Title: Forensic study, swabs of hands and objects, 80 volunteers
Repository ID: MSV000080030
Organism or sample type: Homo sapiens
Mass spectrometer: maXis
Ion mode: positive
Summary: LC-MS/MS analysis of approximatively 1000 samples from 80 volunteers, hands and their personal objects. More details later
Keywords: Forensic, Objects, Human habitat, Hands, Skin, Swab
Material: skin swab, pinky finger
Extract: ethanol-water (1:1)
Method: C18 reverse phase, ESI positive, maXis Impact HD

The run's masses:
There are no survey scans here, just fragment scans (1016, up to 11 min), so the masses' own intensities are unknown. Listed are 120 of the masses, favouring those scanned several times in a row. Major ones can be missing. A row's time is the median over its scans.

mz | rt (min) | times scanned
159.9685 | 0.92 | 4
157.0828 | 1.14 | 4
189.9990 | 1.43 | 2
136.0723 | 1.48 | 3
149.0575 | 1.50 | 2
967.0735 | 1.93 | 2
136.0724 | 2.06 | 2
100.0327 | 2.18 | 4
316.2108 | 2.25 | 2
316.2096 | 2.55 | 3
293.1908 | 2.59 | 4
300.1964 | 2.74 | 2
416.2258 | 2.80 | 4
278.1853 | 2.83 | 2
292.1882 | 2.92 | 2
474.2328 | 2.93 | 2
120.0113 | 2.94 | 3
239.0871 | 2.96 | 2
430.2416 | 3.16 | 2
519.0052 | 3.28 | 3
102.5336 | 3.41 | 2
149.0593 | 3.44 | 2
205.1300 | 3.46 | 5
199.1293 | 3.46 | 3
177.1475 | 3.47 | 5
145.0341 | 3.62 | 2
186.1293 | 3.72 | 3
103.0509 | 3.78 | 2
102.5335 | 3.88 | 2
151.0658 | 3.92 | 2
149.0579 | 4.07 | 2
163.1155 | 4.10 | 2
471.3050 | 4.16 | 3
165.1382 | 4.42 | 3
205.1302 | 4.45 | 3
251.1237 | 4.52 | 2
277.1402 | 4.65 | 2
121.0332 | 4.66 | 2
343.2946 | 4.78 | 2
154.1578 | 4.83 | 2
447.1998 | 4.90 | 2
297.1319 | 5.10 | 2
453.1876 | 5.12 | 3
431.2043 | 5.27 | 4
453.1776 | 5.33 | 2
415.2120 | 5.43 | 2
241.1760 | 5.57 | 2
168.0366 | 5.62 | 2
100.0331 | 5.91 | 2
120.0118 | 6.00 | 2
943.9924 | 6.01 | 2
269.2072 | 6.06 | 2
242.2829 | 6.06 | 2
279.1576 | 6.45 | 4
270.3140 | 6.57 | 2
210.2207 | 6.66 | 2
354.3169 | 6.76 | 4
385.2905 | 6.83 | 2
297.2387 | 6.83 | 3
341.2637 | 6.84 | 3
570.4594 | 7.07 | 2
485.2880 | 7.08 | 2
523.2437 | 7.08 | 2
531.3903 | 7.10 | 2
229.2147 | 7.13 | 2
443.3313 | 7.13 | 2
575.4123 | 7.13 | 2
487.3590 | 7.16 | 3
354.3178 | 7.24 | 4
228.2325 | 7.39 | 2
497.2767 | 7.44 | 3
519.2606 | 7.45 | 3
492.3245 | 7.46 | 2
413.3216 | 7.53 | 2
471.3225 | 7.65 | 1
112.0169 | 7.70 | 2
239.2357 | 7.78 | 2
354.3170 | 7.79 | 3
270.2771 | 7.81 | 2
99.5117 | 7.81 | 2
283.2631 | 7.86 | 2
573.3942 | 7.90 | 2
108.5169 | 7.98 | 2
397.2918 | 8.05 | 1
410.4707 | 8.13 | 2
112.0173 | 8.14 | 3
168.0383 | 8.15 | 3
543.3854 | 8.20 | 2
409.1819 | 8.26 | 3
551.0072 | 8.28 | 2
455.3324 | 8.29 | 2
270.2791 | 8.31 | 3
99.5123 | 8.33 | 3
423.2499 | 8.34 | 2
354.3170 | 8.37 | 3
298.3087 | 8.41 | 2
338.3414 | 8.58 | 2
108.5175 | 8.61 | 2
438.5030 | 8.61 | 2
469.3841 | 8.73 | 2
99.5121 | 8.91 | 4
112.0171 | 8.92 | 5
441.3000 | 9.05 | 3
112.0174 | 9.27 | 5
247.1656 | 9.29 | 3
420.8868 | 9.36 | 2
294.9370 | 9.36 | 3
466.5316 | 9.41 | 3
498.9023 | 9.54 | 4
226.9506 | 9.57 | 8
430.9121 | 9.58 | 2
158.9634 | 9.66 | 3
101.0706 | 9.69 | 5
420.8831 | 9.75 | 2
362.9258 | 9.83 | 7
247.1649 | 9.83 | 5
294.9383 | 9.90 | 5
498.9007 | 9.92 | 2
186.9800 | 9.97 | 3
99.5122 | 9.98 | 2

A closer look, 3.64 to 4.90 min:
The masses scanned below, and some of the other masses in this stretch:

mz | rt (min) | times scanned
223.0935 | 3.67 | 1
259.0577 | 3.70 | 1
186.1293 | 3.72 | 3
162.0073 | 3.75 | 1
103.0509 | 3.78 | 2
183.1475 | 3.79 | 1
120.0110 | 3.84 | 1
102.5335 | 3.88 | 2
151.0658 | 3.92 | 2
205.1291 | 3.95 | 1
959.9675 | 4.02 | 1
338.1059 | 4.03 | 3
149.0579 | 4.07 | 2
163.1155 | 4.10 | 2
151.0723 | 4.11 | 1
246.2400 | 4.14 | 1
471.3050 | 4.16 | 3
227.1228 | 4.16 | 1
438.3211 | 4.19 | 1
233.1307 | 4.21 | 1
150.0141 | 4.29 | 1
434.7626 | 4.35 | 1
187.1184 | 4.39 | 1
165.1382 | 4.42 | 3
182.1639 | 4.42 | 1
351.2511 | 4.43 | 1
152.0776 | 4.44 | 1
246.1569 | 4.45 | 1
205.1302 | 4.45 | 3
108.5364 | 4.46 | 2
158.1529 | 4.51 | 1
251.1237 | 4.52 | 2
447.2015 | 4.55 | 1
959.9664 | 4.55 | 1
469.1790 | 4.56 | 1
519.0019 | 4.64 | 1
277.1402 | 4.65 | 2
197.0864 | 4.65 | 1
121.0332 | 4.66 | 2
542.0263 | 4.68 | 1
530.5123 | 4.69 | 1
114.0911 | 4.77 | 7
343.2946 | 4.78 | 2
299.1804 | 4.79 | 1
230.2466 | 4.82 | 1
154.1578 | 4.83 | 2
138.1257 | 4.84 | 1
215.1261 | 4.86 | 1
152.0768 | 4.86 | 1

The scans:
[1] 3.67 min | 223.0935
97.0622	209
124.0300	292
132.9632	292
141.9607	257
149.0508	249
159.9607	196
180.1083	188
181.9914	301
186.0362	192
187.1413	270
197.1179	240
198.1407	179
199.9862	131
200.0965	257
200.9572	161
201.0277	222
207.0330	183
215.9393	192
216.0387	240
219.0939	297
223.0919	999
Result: Tentative composition C10H16NaO4+. Another ion of the same compound would help confirm this. Much of the strong signal is not assigned to this ion.

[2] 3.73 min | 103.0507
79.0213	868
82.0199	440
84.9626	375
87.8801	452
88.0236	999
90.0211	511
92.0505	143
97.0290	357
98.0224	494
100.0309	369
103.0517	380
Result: Tentative composition C3H7N2O2+. A better scan would help confirm this. Much of the strong signal is not assigned to this ion.

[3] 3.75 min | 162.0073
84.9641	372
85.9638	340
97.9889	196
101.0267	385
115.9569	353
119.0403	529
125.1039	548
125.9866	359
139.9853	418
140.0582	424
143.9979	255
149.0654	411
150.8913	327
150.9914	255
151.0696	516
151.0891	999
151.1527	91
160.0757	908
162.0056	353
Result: Neutral losses: H2O to 143.9979, 2 H2O to 125.9866. Formula: undetermined. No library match.

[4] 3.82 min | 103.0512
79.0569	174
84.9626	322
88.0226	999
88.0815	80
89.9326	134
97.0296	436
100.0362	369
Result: Likely formula C3H6N2O2 ([M+H]+, ion C3H7N2O2+). Much of the strong signal is not assigned to this ion.

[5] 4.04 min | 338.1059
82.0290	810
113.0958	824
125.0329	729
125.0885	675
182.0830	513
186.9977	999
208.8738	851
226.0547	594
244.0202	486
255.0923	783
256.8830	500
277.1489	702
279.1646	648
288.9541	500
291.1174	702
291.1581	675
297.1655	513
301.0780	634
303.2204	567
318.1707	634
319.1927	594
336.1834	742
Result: Small ions: 82.0290 C4H4NO+. Formula: undetermined. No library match.

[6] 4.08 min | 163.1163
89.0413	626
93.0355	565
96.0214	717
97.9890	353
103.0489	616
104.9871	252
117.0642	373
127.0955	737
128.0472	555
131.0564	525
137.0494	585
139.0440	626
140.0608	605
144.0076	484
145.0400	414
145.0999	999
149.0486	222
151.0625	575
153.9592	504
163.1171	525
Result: Neutral losses: 2 H2O to 127.0955. Small ions: 103.0489 C3H7N2O2+. Formula: undetermined. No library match.

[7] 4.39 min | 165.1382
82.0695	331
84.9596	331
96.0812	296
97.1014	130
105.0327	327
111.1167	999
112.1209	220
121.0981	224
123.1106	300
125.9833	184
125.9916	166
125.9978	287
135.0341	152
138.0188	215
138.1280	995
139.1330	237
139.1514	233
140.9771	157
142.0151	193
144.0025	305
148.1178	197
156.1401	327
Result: Tentative composition C10H17N2+. Much of the strong signal is not assigned to this ion.

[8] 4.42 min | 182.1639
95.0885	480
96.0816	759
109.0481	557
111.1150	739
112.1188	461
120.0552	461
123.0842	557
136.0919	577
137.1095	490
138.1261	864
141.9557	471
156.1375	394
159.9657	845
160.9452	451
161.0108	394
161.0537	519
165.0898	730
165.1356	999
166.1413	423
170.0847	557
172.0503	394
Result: Tentative composition C10H20N3+. Another ion of the same compound would help confirm this. Much of the strong signal is not assigned to this ion.

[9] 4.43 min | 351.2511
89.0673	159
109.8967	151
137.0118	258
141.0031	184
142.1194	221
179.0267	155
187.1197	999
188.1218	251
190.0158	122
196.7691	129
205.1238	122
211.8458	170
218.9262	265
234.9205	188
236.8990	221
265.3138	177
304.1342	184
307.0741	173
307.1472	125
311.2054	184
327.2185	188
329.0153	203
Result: Composition C20H32N4Na+; not identified further. Another ion of the same compound would help confirm this. Much of the strong signal is not assigned to this ion.

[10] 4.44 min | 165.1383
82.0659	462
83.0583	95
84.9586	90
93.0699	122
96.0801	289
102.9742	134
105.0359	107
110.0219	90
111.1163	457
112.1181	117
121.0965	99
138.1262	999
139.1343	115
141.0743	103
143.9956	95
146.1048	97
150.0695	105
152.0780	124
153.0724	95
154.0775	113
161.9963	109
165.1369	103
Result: Likely formula C10H16N2 ([M+H]+, ion C10H17N2+). A better scan would help confirm this. (p = 0.80).
Ranked candidates for C10H16N2 [M+H]+: C1=C(C2=NCCCC2)CCCN1 0.13; 2,5-diisocyano-2,4-dimethylhexane, [C-]#[N+]C(C)C(C)CC(C)(C)[N+]#[C-] 0.07; none of these 0.80
Fragment ions: m/z 165.1369 C10H17N2+ precursor; m/z 138.1262 C9H16N+ (HCN lost); m/z 111.1163 C8H15+ (C2H2N2 lost); m/z 96.0801 C6H10N+ (C4H7N lost); m/z 93.0699 C7H9+ (C3H8N2 lost); m/z 82.0659 C5H8N+ (C5H9N lost)

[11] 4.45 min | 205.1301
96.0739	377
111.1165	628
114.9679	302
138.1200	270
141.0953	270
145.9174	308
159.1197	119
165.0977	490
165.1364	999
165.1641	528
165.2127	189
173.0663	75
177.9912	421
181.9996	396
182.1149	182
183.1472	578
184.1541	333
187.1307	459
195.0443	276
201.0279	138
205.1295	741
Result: Tentative composition C10H18N2NaO+. Another ion of the same compound would help confirm this. Much of the strong signal is not assigned to this ion.

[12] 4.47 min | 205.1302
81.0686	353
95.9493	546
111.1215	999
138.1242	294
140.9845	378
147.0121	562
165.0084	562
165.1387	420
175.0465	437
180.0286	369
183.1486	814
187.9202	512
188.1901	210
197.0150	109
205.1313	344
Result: Tentative composition C10H18N2NaO+. Another ion of the same compound would help confirm this. Much of the strong signal is not assigned to this ion.

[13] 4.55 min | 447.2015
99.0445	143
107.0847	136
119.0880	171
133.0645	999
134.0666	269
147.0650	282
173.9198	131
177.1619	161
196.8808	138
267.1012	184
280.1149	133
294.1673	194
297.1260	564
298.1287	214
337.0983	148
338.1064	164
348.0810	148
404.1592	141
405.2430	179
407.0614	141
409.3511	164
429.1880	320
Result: Tentative formulas, best first: C25H27N4O4+, score 0.66. Top candidate: [M+H]+ of C25H26N4O4. If C25H27N4O4+: peaks explained: 429.1880 C25H25N4O3+, 404.1592 C23H22N3O4+, 337.0983 C22H13N2O2+, 297.1260 C22H17O+, 267.1012 C17H15O3+, 133.0645 C9H9O+, 107.0847 C8H11+, 99.0445 C5H7O2+. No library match.

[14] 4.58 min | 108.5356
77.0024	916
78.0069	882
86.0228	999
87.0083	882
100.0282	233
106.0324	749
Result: Formula: undetermined. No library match.

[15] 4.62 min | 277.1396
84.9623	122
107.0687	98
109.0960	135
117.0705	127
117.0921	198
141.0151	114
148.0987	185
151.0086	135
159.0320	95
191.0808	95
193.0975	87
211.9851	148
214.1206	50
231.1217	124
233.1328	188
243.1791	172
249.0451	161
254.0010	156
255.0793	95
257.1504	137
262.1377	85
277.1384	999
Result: Tentative composition C14H22NaO4+. Another ion of the same compound would help confirm this.

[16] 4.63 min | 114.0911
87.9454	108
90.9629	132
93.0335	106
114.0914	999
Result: Composition C6H12NO+; not identified further.

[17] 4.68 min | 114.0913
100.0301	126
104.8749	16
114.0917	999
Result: Composition C6H12NO+; not identified further. A better scan would help confirm this.

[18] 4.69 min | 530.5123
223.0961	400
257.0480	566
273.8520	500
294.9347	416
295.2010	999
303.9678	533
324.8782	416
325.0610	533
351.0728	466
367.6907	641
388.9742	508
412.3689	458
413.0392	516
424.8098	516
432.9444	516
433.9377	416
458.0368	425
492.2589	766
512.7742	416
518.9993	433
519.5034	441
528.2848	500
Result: Tentative composition C32H68NO4+. Much of the strong signal is not assigned to this ion.

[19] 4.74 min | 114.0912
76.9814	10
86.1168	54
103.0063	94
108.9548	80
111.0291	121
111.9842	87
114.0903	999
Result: Composition C6H12NO+; not identified further.

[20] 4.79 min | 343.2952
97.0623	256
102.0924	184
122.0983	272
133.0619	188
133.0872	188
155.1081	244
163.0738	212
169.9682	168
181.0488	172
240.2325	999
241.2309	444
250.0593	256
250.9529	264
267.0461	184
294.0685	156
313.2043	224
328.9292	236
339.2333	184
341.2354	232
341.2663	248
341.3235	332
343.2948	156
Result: Tentative composition C19H39N2O3+. Much of the strong signal is not assigned to this ion.

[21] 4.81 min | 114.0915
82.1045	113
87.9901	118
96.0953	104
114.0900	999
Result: Composition C6H12NO+; not identified further. A better scan would help confirm this.

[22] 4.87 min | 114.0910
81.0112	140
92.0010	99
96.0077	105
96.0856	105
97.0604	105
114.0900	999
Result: Composition C6H12NO+; not identified further.

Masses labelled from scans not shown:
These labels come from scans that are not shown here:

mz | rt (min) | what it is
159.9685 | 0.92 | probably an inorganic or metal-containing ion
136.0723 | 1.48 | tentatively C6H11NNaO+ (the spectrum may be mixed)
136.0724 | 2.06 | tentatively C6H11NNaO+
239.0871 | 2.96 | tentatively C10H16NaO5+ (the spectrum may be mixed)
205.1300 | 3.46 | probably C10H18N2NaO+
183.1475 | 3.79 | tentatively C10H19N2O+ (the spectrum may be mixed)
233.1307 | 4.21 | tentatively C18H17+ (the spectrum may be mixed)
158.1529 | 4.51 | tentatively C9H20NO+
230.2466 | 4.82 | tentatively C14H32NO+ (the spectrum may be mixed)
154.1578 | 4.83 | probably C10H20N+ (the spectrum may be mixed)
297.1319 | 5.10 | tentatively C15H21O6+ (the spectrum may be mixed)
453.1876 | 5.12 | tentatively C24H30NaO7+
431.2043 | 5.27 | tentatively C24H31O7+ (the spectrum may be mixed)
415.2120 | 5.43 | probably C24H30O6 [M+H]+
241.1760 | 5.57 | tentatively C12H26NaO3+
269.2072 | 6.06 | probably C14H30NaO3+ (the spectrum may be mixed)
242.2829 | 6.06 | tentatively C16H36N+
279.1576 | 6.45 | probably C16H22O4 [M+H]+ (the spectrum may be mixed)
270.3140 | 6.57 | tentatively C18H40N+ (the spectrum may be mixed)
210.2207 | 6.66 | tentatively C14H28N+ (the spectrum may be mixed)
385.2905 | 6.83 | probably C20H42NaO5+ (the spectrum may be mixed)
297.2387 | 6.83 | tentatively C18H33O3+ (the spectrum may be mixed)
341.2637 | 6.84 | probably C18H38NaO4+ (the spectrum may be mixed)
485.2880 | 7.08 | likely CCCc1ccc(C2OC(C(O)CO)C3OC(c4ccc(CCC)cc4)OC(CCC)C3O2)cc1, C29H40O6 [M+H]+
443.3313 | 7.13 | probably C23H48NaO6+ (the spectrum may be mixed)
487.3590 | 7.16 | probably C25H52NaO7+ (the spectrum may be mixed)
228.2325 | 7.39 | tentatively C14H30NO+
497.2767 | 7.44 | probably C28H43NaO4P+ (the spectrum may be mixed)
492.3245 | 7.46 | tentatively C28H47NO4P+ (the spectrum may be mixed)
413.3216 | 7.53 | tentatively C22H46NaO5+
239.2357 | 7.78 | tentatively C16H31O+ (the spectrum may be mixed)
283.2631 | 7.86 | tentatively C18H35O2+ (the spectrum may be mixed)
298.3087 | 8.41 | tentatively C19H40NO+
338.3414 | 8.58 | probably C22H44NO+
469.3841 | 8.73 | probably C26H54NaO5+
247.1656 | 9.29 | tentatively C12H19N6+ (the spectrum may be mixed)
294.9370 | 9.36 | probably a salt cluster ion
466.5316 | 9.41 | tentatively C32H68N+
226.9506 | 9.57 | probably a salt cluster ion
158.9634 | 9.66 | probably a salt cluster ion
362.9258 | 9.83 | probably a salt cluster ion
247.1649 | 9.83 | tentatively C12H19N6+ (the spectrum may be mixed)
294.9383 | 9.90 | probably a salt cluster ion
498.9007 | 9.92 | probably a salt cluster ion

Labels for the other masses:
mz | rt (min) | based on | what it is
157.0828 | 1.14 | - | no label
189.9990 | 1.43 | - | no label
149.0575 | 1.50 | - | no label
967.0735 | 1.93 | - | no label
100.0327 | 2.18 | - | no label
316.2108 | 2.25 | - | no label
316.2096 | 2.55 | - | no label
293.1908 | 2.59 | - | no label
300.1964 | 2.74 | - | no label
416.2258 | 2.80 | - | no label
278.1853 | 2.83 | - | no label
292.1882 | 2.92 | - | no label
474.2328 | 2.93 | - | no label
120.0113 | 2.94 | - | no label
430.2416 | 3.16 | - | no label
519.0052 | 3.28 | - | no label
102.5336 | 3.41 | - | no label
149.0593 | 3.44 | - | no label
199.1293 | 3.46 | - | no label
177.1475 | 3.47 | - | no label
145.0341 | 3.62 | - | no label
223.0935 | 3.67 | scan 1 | tentatively C10H16NaO4+ (the spectrum may be mixed)
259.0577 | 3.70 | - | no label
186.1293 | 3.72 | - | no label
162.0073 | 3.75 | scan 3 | no label
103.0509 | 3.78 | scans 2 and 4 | probably C3H6N2O2 [M+H]+ (the spectrum may be mixed)
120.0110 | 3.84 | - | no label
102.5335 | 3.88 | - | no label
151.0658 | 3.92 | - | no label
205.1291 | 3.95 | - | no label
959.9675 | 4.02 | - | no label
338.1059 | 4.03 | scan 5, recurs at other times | no label (perhaps background, or a peak's tail)
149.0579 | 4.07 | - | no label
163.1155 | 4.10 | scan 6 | no label
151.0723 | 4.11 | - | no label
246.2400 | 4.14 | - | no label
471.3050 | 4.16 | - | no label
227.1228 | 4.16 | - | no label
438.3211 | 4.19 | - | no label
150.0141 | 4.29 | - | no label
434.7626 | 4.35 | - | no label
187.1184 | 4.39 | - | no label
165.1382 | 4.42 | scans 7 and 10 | probably C10H16N2 [M+H]+
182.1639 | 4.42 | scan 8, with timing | probably [M+NH4]+ of the molecule that gives 165.1382 (C10H16N2)
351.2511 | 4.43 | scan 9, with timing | probably [2M+Na]+ of the molecule that gives 165.1382 (C10H16N2)
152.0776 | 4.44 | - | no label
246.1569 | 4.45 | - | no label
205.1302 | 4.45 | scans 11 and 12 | tentatively C10H18N2NaO+ (the spectrum may be mixed)
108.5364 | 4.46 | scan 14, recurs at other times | no label (perhaps background, or a peak's tail)
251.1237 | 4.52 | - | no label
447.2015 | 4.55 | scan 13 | no label
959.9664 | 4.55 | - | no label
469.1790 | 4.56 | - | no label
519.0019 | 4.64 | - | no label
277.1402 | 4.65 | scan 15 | tentatively C14H22NaO4+
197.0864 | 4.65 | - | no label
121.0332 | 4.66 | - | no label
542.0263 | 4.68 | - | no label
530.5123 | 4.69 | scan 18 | tentatively C32H68NO4+ (the spectrum may be mixed)
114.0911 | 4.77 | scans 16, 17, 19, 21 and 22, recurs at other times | probably C6H12NO+ (perhaps background, or a peak's tail)
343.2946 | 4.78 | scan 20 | tentatively C19H39N2O3+ (the spectrum may be mixed)
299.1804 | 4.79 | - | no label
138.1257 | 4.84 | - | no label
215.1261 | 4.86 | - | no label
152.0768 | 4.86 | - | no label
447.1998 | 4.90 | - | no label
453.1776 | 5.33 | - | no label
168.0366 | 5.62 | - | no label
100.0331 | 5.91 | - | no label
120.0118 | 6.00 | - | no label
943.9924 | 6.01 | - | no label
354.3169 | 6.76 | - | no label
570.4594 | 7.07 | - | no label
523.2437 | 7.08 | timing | probably [M+K]+ of the molecule that gives 485.2880 (C29H40O6)
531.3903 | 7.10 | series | probably an ethoxylated polymer, in a series 44.026 Da apart in neutral mass
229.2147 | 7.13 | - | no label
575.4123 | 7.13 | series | probably an ethoxylated polymer, in a series 44.026 Da apart in neutral mass
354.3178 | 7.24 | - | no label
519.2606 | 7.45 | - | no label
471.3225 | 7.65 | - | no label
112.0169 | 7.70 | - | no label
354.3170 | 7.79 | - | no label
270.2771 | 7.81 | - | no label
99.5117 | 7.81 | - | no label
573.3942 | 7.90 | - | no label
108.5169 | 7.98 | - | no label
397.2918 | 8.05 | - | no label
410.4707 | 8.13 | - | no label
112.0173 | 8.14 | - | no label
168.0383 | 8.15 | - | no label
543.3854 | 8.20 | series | probably an ethoxylated polymer, in a series 44.026 Da apart in neutral mass
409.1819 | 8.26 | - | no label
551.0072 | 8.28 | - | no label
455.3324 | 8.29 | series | probably an ethoxylated polymer, in a series 44.026 Da apart in neutral mass
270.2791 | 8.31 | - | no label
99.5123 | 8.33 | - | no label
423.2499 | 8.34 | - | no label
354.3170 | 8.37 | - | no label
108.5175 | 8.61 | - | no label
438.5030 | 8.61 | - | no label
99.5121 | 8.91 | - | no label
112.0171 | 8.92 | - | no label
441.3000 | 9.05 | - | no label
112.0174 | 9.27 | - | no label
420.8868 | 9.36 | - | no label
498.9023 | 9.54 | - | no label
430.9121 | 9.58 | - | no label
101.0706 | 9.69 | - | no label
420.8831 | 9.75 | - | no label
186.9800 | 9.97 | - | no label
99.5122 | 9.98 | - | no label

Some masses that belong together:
- At 4.42 min, 3 masses probably come from one molecule, C10H16N2: 165.1382 [M+H]+, 182.1639 [M+NH4]+ and 351.2511 [2M+Na]+.
- At 7.08 min, 2 masses probably come from one molecule, likely CCCc1ccc(C2OC(C(O)CO)C3OC(c4ccc(CCC)cc4)OC(CCC)C3O2)cc1 (C29H40O6): 485.2880 [M+H]+ and 523.2437 [M+K]+.